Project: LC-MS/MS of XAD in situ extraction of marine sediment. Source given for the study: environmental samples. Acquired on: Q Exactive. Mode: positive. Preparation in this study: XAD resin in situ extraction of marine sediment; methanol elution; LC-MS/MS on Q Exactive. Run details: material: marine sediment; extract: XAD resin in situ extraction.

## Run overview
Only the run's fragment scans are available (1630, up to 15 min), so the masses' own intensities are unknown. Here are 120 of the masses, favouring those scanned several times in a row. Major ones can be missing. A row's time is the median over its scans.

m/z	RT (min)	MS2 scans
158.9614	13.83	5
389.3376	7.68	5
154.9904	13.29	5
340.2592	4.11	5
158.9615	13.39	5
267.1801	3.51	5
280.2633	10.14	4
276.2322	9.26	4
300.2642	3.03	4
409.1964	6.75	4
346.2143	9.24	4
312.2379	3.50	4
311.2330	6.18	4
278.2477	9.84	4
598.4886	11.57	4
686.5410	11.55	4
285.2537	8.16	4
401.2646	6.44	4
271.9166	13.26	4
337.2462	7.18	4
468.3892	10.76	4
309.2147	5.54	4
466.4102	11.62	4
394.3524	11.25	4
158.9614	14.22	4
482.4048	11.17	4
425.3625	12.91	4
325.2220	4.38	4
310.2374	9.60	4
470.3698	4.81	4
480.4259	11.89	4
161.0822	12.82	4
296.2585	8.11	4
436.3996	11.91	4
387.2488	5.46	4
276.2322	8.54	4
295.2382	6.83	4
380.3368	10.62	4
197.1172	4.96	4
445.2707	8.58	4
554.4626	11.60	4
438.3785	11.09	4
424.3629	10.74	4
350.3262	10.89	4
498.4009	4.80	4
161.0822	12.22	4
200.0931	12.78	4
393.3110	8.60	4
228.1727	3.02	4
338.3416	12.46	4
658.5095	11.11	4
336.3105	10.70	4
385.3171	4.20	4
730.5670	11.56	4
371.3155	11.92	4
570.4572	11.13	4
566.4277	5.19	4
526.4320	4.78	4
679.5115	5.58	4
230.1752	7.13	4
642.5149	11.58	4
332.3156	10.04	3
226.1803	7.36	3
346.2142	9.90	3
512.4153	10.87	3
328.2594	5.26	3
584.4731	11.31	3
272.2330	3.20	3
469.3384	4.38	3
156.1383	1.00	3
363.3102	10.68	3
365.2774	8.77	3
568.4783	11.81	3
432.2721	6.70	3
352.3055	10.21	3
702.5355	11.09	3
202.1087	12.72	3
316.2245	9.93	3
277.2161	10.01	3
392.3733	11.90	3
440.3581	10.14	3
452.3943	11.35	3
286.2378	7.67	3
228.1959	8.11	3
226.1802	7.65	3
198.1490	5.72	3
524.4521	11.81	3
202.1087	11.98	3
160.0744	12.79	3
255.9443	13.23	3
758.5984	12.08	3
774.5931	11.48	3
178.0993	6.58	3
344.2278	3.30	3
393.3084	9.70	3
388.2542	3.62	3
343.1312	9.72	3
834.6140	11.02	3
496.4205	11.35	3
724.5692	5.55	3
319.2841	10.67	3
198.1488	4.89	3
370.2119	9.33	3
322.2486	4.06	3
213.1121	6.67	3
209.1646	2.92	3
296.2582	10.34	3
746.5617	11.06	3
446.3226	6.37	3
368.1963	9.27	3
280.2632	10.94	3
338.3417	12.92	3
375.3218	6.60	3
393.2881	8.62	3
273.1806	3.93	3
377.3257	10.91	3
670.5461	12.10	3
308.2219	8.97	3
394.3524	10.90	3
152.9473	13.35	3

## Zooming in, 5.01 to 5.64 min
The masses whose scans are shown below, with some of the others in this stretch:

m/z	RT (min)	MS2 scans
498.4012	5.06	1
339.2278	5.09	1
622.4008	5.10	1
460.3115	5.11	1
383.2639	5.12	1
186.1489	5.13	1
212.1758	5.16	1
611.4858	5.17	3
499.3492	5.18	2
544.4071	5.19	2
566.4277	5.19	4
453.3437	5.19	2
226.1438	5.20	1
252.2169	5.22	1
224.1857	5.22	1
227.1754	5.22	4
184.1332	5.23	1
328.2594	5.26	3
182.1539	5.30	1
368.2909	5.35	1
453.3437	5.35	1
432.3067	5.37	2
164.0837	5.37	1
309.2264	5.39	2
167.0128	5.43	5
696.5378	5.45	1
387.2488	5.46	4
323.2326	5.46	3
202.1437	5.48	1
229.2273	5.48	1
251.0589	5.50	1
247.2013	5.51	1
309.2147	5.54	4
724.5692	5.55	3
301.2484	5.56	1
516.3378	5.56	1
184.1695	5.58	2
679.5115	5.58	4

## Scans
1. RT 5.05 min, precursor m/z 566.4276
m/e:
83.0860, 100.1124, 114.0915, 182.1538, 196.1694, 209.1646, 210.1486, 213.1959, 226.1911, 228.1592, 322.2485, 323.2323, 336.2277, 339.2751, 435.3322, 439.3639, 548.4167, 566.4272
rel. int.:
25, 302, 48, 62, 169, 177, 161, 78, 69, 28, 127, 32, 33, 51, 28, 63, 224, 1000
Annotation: Likely formula C30H55N5O5 ([M+H]+, ion C30H56N5O5+). (p = 0.91). Class: Lactams.
Annotated peaks:
83.0860 = C6H11+
100.1124 = C6H14N+
114.0915 = C6H12NO+
182.1538 = C11H20NO+
196.1694 = C12H22NO+
209.1646 = C12H21N2O+
210.1486 = C12H20NO2+
213.1959 = C12H25N2O+
226.1911 = C12H24N3O+
228.1592 = C12H22NO3+
323.2323 = C16H29N5O2+•
339.2751 = C18H35N4O2+
439.3639 = C24H47N4O3+ (C6H9NO2 lost)
548.4167 = C30H54N5O4+ (H2O lost)
566.4272 = C30H56N5O5+ (precursor)

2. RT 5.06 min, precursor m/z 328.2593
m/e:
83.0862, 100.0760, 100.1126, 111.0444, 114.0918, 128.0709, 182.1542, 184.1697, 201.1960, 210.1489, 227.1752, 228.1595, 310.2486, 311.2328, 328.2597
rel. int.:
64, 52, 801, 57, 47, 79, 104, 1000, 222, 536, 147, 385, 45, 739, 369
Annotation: Likely formula C17H33N3O3 ([M+H]+, ion C17H34N3O3+). (p = 0.76).
Candidates for C17H33N3O3 [M+H]+, with the chance of each:
CCCCC(=O)NCCCCCCNC(=O)CCCCC(N)=O (in silico) (0.11)
something else (0.89)
Annotated peaks:
83.0862 = C6H11+
100.0760 = C5H10NO+
100.1126 = C6H14N+
111.0444 = C6H7O2+
114.0918 = C6H12NO+
128.0709 = C6H10NO2+
182.1542 = C11H20NO+ (C6H14N2O2 lost)
184.1697 = C11H22NO+ (C6H12N2O2 lost)
201.1960 = C11H25N2O+ (C6H9NO2 lost)
210.1489 = C12H20NO2+ (C5H14N2O lost)
227.1752 = C12H23N2O2+ (C5H11NO lost)
228.1595 = C12H22NO3+ (C5H12N2 lost)
310.2486 = C17H32N3O2+ (H2O lost)
311.2328 = C17H31N2O3+ (NH3 lost)
328.2597 = C17H34N3O3+ (precursor)

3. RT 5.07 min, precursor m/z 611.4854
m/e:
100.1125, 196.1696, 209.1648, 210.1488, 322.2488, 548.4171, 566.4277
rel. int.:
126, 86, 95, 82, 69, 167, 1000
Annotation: Mass differences fit C2H7N to 566.4277. Small ions: 100.1125 C6H14N+.

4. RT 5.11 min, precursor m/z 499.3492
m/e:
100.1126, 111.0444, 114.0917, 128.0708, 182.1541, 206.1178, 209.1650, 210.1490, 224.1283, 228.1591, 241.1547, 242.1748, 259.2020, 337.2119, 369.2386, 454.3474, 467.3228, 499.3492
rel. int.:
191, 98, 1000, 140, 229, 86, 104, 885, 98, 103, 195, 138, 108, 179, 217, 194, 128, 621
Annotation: Likely formula C25H46N4O6 ([M+H]+, ion C25H47N4O6+). (p = 1.00). Class: Fatty Acyls.
Annotated peaks:
100.1126 = C6H14N+
111.0444 = C6H7O2+
114.0917 = C6H12NO+
128.0708 = C6H10NO2+
182.1541 = C11H20NO+
206.1178 = C12H16NO2+
209.1650 = C12H21N2O+
210.1490 = C12H20NO2+
224.1283 = C12H18NO3+
228.1591 = C12H22NO3+
241.1547 = C12H21N2O3+
242.1748 = C13H24NO3+
259.2020 = C13H27N2O3+
337.2119 = C18H29N2O4+ (C7H18N2O2 lost)
369.2386 = C19H33N2O5+ (C6H14N2O lost)
467.3228 = C24H43N4O5+ (CH4O lost)
499.3492 = C25H47N4O6+ (precursor)

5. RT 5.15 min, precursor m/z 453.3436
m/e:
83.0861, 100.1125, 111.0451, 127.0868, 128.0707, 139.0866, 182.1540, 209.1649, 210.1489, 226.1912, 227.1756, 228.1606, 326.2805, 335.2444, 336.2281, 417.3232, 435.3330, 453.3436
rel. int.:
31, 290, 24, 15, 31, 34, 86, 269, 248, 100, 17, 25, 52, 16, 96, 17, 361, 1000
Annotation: Ion formula C24H45N4O4+; adduct and structure open. (p = 1.00). Class: Lactams.
Annotated peaks:
83.0861 = C6H11+
100.1125 = C6H14N+
111.0451 = C6H7O2+
127.0868 = C6H11N2O+
128.0707 = C6H10NO2+
139.0866 = C7H11N2O+
182.1540 = C11H20NO+
209.1649 = C12H21N2O+
210.1489 = C12H20NO2+
226.1912 = C12H24N3O+
227.1756 = C12H23N2O2+
228.1606 = C12H22NO3+
326.2805 = C18H36N3O2+ (C6H9NO2 lost)
335.2444 = C18H31N4O2+ (C6H14O2 lost)
336.2281 = C18H30N3O3+ (C6H15NO lost)
417.3232 = C24H41N4O2+ (2 H2O lost)
435.3330 = C24H43N4O3+ (H2O lost)
453.3436 = C24H45N4O4+ (precursor)

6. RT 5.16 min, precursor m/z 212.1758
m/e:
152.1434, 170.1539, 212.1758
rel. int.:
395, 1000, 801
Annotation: Likely formula C11H21N3O ([M+H]+, ion C11H22N3O+). (p = 0.82).
Annotated peaks:
152.1434 = C10H18N+ (CH4N2O lost)
170.1539 = C10H20NO+ (CH2N2 lost)
212.1758 = C11H22N3O+ (precursor)

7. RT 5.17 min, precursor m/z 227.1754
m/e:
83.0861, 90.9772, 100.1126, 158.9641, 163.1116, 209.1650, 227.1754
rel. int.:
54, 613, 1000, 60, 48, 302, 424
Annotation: Likely formula C12H22N2O2 ([M+H]+, ion C12H23N2O2+). (p = 0.82).
Candidates for C12H22N2O2 [M+H]+, with the chance of each:
1,8-diazacyclotetradecane-2,7-dione, O=C1CCCCC(=O)NCCCCCCN1 (0.37)
something else (0.63)
Annotated peaks:
83.0861 = C6H11+ (C6H12N2O2 lost)
100.1126 = C6H14N+ (C6H9NO2 lost)
163.1116 = C11H15O+
209.1650 = C12H21N2O+ (H2O lost)
227.1754 = C12H23N2O2+ (precursor)

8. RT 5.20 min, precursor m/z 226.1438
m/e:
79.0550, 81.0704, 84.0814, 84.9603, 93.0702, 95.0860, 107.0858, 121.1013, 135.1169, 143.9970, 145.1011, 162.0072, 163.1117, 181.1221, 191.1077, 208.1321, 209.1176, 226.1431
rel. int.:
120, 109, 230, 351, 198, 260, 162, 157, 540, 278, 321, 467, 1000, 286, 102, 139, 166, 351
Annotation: Ion formula C12H20NO3+; adduct and structure open. (p = 1.00).
Annotated peaks:
79.0550 = C6H7+ (C6H13NO3 lost)
81.0704 = C6H9+ (C6H11NO3 lost)
93.0702 = C7H9+ (C5H11NO3 lost)
95.0860 = C7H11+ (C5H9NO3 lost)
107.0858 = C8H11+ (C4H9NO3 lost)
121.1013 = C9H13+ (C3H7NO3 lost)
135.1169 = C10H15+ (C2H5NO3 lost)
145.1011 = C11H13+
163.1117 = C11H15O+ (CH5NO2 lost)
181.1221 = C11H17O2+ (CH3NO lost)
191.1077 = C12H15O2+ (H2O + NH3 lost)
209.1176 = C12H17O3+ (NH3 lost)
226.1431 = C12H20NO3+ (precursor)

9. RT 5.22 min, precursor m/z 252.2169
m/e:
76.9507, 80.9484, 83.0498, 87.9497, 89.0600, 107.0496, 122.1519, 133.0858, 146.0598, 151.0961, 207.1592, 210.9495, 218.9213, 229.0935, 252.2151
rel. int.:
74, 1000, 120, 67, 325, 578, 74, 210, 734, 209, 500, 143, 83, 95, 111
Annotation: Mass differences fit C2H7N to 207.1592.

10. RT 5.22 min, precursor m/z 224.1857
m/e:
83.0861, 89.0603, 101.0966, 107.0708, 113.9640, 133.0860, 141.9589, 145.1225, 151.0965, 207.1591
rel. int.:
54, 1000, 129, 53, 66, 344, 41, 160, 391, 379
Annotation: C10H22O4, seen as [M+NH4]+; assigned to Triethylene glycol monobutyl ether, CCCCOCCOCCOCCO. (p = 0.98). Class: Organooxygen compounds.
Candidates for C10H22O4 [M+NH4]+, with the chance of each:
Triethylene glycol monobutyl ether, CCCCOCCOCCOCCO (0.98)
something else (0.02)
Annotated peaks:
83.0861 = C6H11+
89.0603 = C4H9O2+
101.0966 = C6H13O+
107.0708 = C4H11O3+ (C6H15NO lost)
145.1225 = C8H17O2+
151.0965 = C6H15O4+ (C4H11N lost)
207.1591 = C10H23O4+ (NH3 lost)

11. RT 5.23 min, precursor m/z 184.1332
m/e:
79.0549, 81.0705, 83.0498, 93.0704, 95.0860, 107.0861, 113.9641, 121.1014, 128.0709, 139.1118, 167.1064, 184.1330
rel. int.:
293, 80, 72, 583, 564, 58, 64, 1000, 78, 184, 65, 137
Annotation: Ion formula C10H18NO2+; adduct and structure open. (p = 1.00).
Annotated peaks:
79.0549 = C6H7+ (C4H11NO2 lost)
81.0705 = C6H9+ (C4H9NO2 lost)
83.0498 = C5H7O+ (C5H11NO lost)
93.0704 = C7H9+ (C3H9NO2 lost)
95.0860 = C7H11+ (C3H7NO2 lost)
107.0861 = C8H11+ (C2H7NO2 lost)
121.1014 = C9H13+ (CH5NO2 lost)
139.1118 = C9H15O+ (CH3NO lost)
167.1064 = C10H15O2+ (NH3 lost)
184.1330 = C10H18NO2+ (precursor)

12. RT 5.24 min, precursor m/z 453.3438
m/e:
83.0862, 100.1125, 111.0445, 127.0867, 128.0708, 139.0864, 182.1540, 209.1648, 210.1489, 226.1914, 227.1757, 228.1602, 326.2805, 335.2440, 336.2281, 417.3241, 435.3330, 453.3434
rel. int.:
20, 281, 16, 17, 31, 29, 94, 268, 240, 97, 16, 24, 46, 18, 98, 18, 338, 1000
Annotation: Ion formula C24H45N4O4+; adduct and structure open. (p = 1.00). Class: Lactams.
Annotated peaks:
83.0862 = C6H11+
100.1125 = C6H14N+
111.0445 = C6H7O2+
127.0867 = C6H11N2O+
128.0708 = C6H10NO2+
139.0864 = C7H11N2O+
182.1540 = C11H20NO+
209.1648 = C12H21N2O+
210.1489 = C12H20NO2+
226.1914 = C12H24N3O+
227.1757 = C12H23N2O2+
228.1602 = C12H22NO3+
326.2805 = C18H36N3O2+ (C6H9NO2 lost)
335.2440 = C18H31N4O2+ (C6H14O2 lost)
336.2281 = C18H30N3O3+ (C6H15NO lost)
417.3241 = C24H41N4O2+ (2 H2O lost)
435.3330 = C24H43N4O3+ (H2O lost)
453.3434 = C24H45N4O4+ (precursor)

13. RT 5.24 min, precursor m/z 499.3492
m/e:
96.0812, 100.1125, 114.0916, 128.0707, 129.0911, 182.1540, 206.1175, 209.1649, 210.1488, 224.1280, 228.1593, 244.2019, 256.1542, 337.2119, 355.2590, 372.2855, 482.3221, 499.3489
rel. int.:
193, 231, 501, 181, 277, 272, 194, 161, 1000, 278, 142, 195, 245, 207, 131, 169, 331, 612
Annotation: Ion formula C25H47N4O6+; adduct and structure open. (p = 1.00). Class: Fatty Acyls.
Annotated peaks:
96.0812 = C6H10N+
100.1125 = C6H14N+
114.0916 = C6H12NO+
128.0707 = C6H10NO2+
129.0911 = C7H13O2+
182.1540 = C11H20NO+
206.1175 = C12H16NO2+
209.1649 = C12H21N2O+
210.1488 = C12H20NO2+
224.1280 = C12H18NO3+
228.1593 = C12H22NO3+
244.2019 = C12H26N3O2+
256.1542 = C13H22NO4+
337.2119 = C18H29N2O4+ (C7H18N2O2 lost)
355.2590 = C19H35N2O4+ (C6H12N2O2 lost)
372.2855 = C19H38N3O4+ (C6H9NO2 lost)
482.3221 = C25H44N3O6+ (NH3 lost)
499.3489 = C25H47N4O6+ (precursor)

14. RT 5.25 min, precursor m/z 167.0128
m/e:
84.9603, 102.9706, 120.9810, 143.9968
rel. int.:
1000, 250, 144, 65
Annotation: Reads as inorganic or metal-containing ion. (p = 0.80)

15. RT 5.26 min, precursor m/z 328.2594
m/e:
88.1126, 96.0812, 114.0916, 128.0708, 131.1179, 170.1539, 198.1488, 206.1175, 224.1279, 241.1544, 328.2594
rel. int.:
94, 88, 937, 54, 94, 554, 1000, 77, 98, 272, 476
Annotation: Likely formula C17H33N3O3 ([M+H]+, ion C17H34N3O3+). (p = 0.94).
Annotated peaks:
88.1126 = C5H14N+
96.0812 = C6H10N+
114.0916 = C6H12NO+
128.0708 = C6H10NO2+
131.1179 = C6H15N2O+ (C11H19NO2 lost)
170.1539 = C10H20NO+ (C7H14N2O2 lost)
198.1488 = C11H20NO2+ (C6H14N2O lost)
241.1544 = C12H21N2O3+ (C5H13N lost)
328.2594 = C17H34N3O3+ (precursor)

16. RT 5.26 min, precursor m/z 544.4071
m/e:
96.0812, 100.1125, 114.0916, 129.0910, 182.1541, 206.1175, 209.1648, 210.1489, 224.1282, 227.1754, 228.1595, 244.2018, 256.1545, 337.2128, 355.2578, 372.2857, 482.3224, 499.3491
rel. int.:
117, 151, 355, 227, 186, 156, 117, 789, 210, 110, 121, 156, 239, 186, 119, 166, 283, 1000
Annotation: Small ions: 129.0910 C7H13O2+, 114.0916 C6H12NO+, 100.1125 C6H14N+, 96.0812 C6H10N+.

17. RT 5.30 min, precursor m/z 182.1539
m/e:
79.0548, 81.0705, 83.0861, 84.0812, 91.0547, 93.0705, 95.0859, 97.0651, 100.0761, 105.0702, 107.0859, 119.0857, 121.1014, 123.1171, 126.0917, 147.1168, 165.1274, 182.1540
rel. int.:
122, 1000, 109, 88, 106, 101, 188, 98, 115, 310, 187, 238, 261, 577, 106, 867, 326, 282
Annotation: Ion formula C11H20NO+; adduct and structure open. (p = 0.99).
Annotated peaks:
79.0548 = C6H7+ (C5H13NO lost)
81.0705 = C6H9+ (C5H11NO lost)
83.0861 = C6H11+ (C5H9NO lost)
84.0812 = C5H10N+ (C6H10O lost)
91.0547 = C7H7+
93.0705 = C7H9+ (C4H11NO lost)
95.0859 = C7H11+ (C4H9NO lost)
97.0651 = C6H9O+ (C5H11N lost)
100.0761 = C5H10NO+ (C6H10 lost)
105.0702 = C8H9+
107.0859 = C8H11+ (C3H9NO lost)
119.0857 = C9H11+
121.1014 = C9H13+ (C2H7NO lost)
123.1171 = C9H15+ (C2H5NO lost)
126.0917 = C7H12NO+ (C4H8 lost)
147.1168 = C11H15+ (H2O + NH3 lost)
165.1274 = C11H17O+ (NH3 lost)
182.1540 = C11H20NO+ (precursor)

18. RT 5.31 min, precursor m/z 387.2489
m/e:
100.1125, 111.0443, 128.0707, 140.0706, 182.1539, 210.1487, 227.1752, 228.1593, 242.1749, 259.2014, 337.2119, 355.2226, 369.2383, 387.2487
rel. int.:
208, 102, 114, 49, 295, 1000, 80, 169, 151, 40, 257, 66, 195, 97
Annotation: Ion formula C19H35N2O6+; adduct and structure open. (p = 1.00).
Annotated peaks:
100.1125 = C6H14N+
111.0443 = C6H7O2+
128.0707 = C6H10NO2+
140.0706 = C7H10NO2+
182.1539 = C11H20NO+
210.1487 = C12H20NO2+ (C7H15NO4 lost)
227.1752 = C12H23N2O2+ (C7H12O4 lost)
228.1593 = C12H22NO3+ (C7H13NO3 lost)
242.1749 = C13H24NO3+ (C6H11NO3 lost)
259.2014 = C13H27N2O3+ (C6H8O3 lost)
337.2119 = C18H29N2O4+
355.2226 = C18H31N2O5+ (CH4O lost)
369.2383 = C19H33N2O5+ (H2O lost)
387.2487 = C19H35N2O6+ (precursor)

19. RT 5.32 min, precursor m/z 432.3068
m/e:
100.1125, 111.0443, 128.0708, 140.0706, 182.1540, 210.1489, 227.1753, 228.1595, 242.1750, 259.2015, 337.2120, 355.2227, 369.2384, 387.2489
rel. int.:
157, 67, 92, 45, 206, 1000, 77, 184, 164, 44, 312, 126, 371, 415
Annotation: Ion formula probably C21H42N3O6+. (p = 0.71).
Annotated peaks:
100.1125 = C6H14N+
111.0443 = C6H7O2+
128.0708 = C6H10NO2+
140.0706 = C7H10NO2+
182.1540 = C11H20NO+
210.1489 = C12H20NO2+
227.1753 = C12H23N2O2+
228.1595 = C12H22NO3+
242.1750 = C13H24NO3+ (C8H18N2O3 lost)
259.2015 = C13H27N2O3+ (C8H15NO3 lost)
337.2120 = C18H29N2O4+
355.2227 = C18H31N2O5+
369.2384 = C19H33N2O5+
387.2489 = C19H35N2O6+ (C2H7N lost)

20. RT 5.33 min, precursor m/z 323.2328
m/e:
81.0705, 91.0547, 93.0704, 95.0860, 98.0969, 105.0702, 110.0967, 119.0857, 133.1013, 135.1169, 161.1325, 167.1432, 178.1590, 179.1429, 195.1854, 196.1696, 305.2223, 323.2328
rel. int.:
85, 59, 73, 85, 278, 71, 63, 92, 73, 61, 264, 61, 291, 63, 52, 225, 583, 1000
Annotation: Ion formula C18H31N2O3+; adduct and structure open. (p = 0.99).
Annotated peaks:
81.0705 = C6H9+
91.0547 = C7H7+
93.0704 = C7H9+
95.0860 = C7H11+
98.0969 = C6H12N+
105.0702 = C8H9+
110.0967 = C7H12N+
119.0857 = C9H11+
133.1013 = C10H13+ (C8H18N2O3 lost)
135.1169 = C10H15+ (C8H16N2O3 lost)
161.1325 = C12H17+ (C6H14N2O3 lost)
167.1432 = C11H19O+ (C7H12N2O2 lost)
178.1590 = C12H20N+ (C6H11NO3 lost)
179.1429 = C12H19O+ (C6H12N2O2 lost)
195.1854 = C12H23N2+ (C6H8O3 lost)
196.1696 = C12H22NO+ (C6H9NO2 lost)
305.2223 = C18H29N2O2+ (H2O lost)
323.2328 = C18H31N2O3+ (precursor)

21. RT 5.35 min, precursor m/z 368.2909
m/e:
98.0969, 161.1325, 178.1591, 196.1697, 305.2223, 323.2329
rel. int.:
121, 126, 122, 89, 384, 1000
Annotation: Likely formula C20H37N3O3 ([M+H]+, ion C20H38N3O3+). (p = 0.81).
Annotated peaks:
98.0969 = C6H12N+
161.1325 = C12H17+
178.1591 = C12H20N+ (C8H18N2O3 lost)
196.1697 = C12H22NO+ (C8H16N2O2 lost)
305.2223 = C18H29N2O2+
323.2329 = C18H31N2O3+ (C2H7N lost)

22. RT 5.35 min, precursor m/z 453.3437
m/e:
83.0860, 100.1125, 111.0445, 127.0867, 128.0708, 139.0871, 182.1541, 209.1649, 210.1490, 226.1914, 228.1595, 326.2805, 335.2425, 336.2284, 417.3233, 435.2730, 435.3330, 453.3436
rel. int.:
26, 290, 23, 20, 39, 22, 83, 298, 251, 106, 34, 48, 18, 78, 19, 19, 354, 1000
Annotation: Ion formula C24H45N4O4+; adduct and structure open. (p = 1.00).
Annotated peaks:
83.0860 = C6H11+
100.1125 = C6H14N+
111.0445 = C6H7O2+
127.0867 = C6H11N2O+
128.0708 = C6H10NO2+
139.0871 = C7H11N2O+
182.1541 = C11H20NO+
209.1649 = C12H21N2O+
210.1490 = C12H20NO2+
226.1914 = C12H24N3O+
228.1595 = C12H22NO3+
326.2805 = C18H36N3O2+ (C6H9NO2 lost)
336.2284 = C18H30N3O3+ (C6H15NO lost)
417.3233 = C24H41N4O2+ (2 H2O lost)
435.3330 = C24H43N4O3+ (H2O lost)
453.3436 = C24H45N4O4+ (precursor)

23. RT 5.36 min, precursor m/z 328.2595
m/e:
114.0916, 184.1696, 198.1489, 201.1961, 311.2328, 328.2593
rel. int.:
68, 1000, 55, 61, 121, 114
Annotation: Likely formula C17H33N3O3 ([M+H]+, ion C17H34N3O3+). (p = 0.83).
Candidates for C17H33N3O3 [M+H]+, with the chance of each:
CCOCCCN1CCC(NC(=O)C2CCC(CN)O2)C(C)C1 (0.26)
something else (0.74)
Annotated peaks:
114.0916 = C6H12NO+
184.1696 = C11H22NO+ (C6H12N2O2 lost)
198.1489 = C11H20NO2+ (C6H14N2O lost)
201.1961 = C11H25N2O+ (C6H9NO2 lost)
311.2328 = C17H31N2O3+ (NH3 lost)
328.2593 = C17H34N3O3+ (precursor)

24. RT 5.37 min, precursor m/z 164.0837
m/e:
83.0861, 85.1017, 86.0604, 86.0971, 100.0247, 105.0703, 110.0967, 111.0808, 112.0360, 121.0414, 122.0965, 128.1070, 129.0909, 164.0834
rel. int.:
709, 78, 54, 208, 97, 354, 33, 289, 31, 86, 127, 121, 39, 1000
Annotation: Ion formula probably C7H15ClNO+. (p = 0.59).
Candidates for C7H14ClNO [M+H]+, with the chance of each:
7-chloroheptanamide, NC(=O)CCCCCCCl (0.23)
something else (0.77)
Annotated peaks:
83.0861 = C6H11+ (CH4ClNO lost)
85.1017 = C6H13+ (CH2ClNO lost)
86.0604 = C4H8NO+ (C3H7Cl lost)
86.0971 = C5H12N+ (C2H3ClO lost)
110.0967 = C7H12N+
121.0414 = C5H10ClO+ (C2H5N lost)
128.1070 = C7H14NO+ (HCl lost)
164.0834 = C7H15ClNO+ (precursor)

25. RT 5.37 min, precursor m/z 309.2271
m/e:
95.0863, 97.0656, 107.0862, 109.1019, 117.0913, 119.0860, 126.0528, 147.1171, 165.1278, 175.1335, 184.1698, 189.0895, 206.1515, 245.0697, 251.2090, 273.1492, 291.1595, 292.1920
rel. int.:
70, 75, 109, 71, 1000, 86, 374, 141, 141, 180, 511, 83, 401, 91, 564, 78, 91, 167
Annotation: Ion formula probably C15H33O6+. This spectrum alone may not be enough to confirm it. (p = 0.75).
Candidates for C15H32O6 [M+H]+, with the chance of each:
OCCCOCCCOCCCOCCCOCCCO (0.07)
PPG (5), CC(O)COC(C)COC(C)COC(C)COC(C)CO (0.03)
something else (0.90)
Annotated peaks:
95.0863 = C7H11+
97.0656 = C6H9O+
107.0862 = C8H11+
109.1019 = C8H13+
117.0913 = C6H13O2+ (C9H20O4 lost)
119.0860 = C9H11+
147.1171 = C11H15+
165.1278 = C11H17O+
175.1335 = C9H19O3+ (C6H14O3 lost)

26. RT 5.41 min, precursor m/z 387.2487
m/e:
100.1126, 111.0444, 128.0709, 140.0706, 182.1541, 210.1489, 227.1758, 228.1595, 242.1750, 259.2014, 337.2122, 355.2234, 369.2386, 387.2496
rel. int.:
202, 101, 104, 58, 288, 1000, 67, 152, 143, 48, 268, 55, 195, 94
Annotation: Ion formula C19H35N2O6+; adduct and structure open. (p = 1.00).
Annotated peaks:
100.1126 = C6H14N+
111.0444 = C6H7O2+
128.0709 = C6H10NO2+
140.0706 = C7H10NO2+
182.1541 = C11H20NO+
210.1489 = C12H20NO2+ (C7H15NO4 lost)
227.1758 = C12H23N2O2+ (C7H12O4 lost)
228.1595 = C12H22NO3+ (C7H13NO3 lost)
242.1750 = C13H24NO3+ (C6H11NO3 lost)
259.2014 = C13H27N2O3+ (C6H8O3 lost)
337.2122 = C18H29N2O4+
355.2234 = C18H31N2O5+ (CH4O lost)
369.2386 = C19H33N2O5+ (H2O lost)
387.2496 = C19H35N2O6+ (precursor)

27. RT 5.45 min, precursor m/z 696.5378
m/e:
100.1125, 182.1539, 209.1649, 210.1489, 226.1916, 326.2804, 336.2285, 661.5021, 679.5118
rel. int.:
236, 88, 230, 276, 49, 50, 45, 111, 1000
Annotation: Tentatively O=C1CCCCC(=O)NCCCCCCNC(=O)CCCCC(=O)NCCCCCCNC(=O)CCCCC(=O)NCCCCCCN1 (C36H66N6O6, [M+NH4]+). (p = 0.57).
Candidates for C36H66N6O6 [M+NH4]+, with the chance of each:
O=C1CCCCC(=O)NCCCCCCNC(=O)CCCCC(=O)NCCCCCCNC(=O)CCCCC(=O)NCCCCCCN1 (0.57)
something else (0.43)
Annotated peaks:
100.1125 = C6H14N+
182.1539 = C11H20NO+
209.1649 = C12H21N2O+
210.1489 = C12H20NO2+
226.1916 = C12H24N3O+
326.2804 = C18H36N3O2+
336.2285 = C18H30N3O3+
661.5021 = C36H65N6O5+ (H2O + NH3 lost)
679.5118 = C36H67N6O6+ (NH3 lost)

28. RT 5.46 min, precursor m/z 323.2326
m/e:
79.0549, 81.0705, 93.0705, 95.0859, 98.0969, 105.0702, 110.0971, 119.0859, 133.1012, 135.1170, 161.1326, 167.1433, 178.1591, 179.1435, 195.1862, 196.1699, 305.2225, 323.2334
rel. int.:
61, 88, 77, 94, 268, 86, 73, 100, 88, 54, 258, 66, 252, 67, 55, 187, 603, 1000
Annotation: Ion formula C18H31N2O3+; adduct and structure open. (p = 0.99).
Annotated peaks:
79.0549 = C6H7+
81.0705 = C6H9+
93.0705 = C7H9+
95.0859 = C7H11+
98.0969 = C6H12N+
105.0702 = C8H9+
110.0971 = C7H12N+
119.0859 = C9H11+
133.1012 = C10H13+ (C8H18N2O3 lost)
135.1170 = C10H15+ (C8H16N2O3 lost)
161.1326 = C12H17+ (C6H14N2O3 lost)
167.1433 = C11H19O+ (C7H12N2O2 lost)
178.1591 = C12H20N+ (C6H11NO3 lost)
179.1435 = C12H19O+ (C6H12N2O2 lost)
195.1862 = C12H23N2+ (C6H8O3 lost)
196.1699 = C12H22NO+ (C6H9NO2 lost)
305.2225 = C18H29N2O2+ (H2O lost)
323.2334 = C18H31N2O3+ (precursor)

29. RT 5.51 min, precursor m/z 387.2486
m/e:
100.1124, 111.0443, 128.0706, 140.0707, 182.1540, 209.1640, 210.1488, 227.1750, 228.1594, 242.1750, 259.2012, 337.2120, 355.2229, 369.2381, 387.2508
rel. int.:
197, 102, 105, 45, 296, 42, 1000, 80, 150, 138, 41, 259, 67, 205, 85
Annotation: Likely formula C19H34N2O6 ([M+H]+, ion C19H35N2O6+). (p = 1.00).
Annotated peaks:
100.1124 = C6H14N+
111.0443 = C6H7O2+
128.0706 = C6H10NO2+
140.0707 = C7H10NO2+
182.1540 = C11H20NO+
210.1488 = C12H20NO2+ (C7H15NO4 lost)
227.1750 = C12H23N2O2+ (C7H12O4 lost)
228.1594 = C12H22NO3+ (C7H13NO3 lost)
242.1750 = C13H24NO3+ (C6H11NO3 lost)
337.2120 = C18H29N2O4+
355.2229 = C18H31N2O5+ (CH4O lost)
369.2381 = C19H33N2O5+ (H2O lost)
387.2508 = C19H35N2O6+ (precursor)

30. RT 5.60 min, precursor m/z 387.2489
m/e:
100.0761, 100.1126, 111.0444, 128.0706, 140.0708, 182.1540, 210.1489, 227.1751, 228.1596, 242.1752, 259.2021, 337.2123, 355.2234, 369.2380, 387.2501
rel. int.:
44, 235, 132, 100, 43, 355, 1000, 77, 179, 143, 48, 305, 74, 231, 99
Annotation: Likely formula C19H34N2O6 ([M+H]+, ion C19H35N2O6+). (p = 1.00).
Annotated peaks:
100.0761 = C5H10NO+
100.1126 = C6H14N+
111.0444 = C6H7O2+
128.0706 = C6H10NO2+
140.0708 = C7H10NO2+
182.1540 = C11H20NO+
210.1489 = C12H20NO2+ (C7H15NO4 lost)
227.1751 = C12H23N2O2+ (C7H12O4 lost)
228.1596 = C12H22NO3+ (C7H13NO3 lost)
242.1752 = C13H24NO3+ (C6H11NO3 lost)
259.2021 = C13H27N2O3+ (C6H8O3 lost)
337.2123 = C18H29N2O4+
355.2234 = C18H31N2O5+ (CH4O lost)
387.2501 = C19H35N2O6+ (precursor)

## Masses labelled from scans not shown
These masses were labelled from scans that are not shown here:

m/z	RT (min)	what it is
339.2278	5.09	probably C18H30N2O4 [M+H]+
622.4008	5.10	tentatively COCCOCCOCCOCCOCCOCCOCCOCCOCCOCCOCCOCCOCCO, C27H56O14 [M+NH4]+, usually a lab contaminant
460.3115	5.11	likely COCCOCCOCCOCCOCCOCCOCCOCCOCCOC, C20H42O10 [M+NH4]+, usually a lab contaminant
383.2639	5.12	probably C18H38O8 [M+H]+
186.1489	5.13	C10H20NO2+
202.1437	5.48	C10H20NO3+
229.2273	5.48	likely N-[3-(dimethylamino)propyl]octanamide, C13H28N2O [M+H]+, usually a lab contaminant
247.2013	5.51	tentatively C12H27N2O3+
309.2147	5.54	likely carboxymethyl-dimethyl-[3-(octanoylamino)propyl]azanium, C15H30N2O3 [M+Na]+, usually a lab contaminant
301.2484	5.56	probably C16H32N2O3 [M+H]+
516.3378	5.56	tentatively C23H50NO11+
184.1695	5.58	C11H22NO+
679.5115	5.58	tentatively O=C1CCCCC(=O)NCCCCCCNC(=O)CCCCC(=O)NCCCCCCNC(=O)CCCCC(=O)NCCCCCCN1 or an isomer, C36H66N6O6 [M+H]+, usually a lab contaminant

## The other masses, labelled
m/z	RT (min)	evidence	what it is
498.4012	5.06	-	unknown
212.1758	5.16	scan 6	probably C11H21N3O [M+H]+
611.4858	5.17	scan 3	unknown
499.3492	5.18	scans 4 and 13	probably C25H46N4O6 [M+H]+
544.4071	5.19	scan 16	unknown
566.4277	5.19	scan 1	probably C30H55N5O5 [M+H]+
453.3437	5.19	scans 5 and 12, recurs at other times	C24H45N4O4+ (perhaps background, or a peak's tail)
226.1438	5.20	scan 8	C12H20NO3+
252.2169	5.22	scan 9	unknown
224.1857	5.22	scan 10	Triethylene glycol monobutyl ether, C10H22O4 [M+NH4]+, usually a lab contaminant
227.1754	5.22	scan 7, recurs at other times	probably C12H22N2O2 [M+H]+ (perhaps background, or a peak's tail)
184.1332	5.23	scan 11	C10H18NO2+
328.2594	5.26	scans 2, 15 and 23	probably C17H33N3O3 [M+H]+
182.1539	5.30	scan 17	C11H20NO+
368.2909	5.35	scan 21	probably C20H37N3O3 [M+H]+
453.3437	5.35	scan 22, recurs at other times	C24H45N4O4+ (perhaps background, or a peak's tail)
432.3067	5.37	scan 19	tentatively C21H42N3O6+
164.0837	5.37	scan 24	tentatively C7H15ClNO+
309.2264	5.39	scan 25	tentatively C15H33O6+
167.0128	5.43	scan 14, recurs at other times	probably an inorganic or metal-containing ion (perhaps background, or a peak's tail)
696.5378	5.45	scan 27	tentatively O=C1CCCCC(=O)NCCCCCCNC(=O)CCCCC(=O)NCCCCCCNC(=O)CCCCC(=O)NCCCCCCN1, C36H66N6O6 [M+NH4]+, usually a lab contaminant
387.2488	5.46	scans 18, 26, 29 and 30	probably C19H34N2O6 [M+H]+
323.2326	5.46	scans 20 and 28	C18H31N2O3+
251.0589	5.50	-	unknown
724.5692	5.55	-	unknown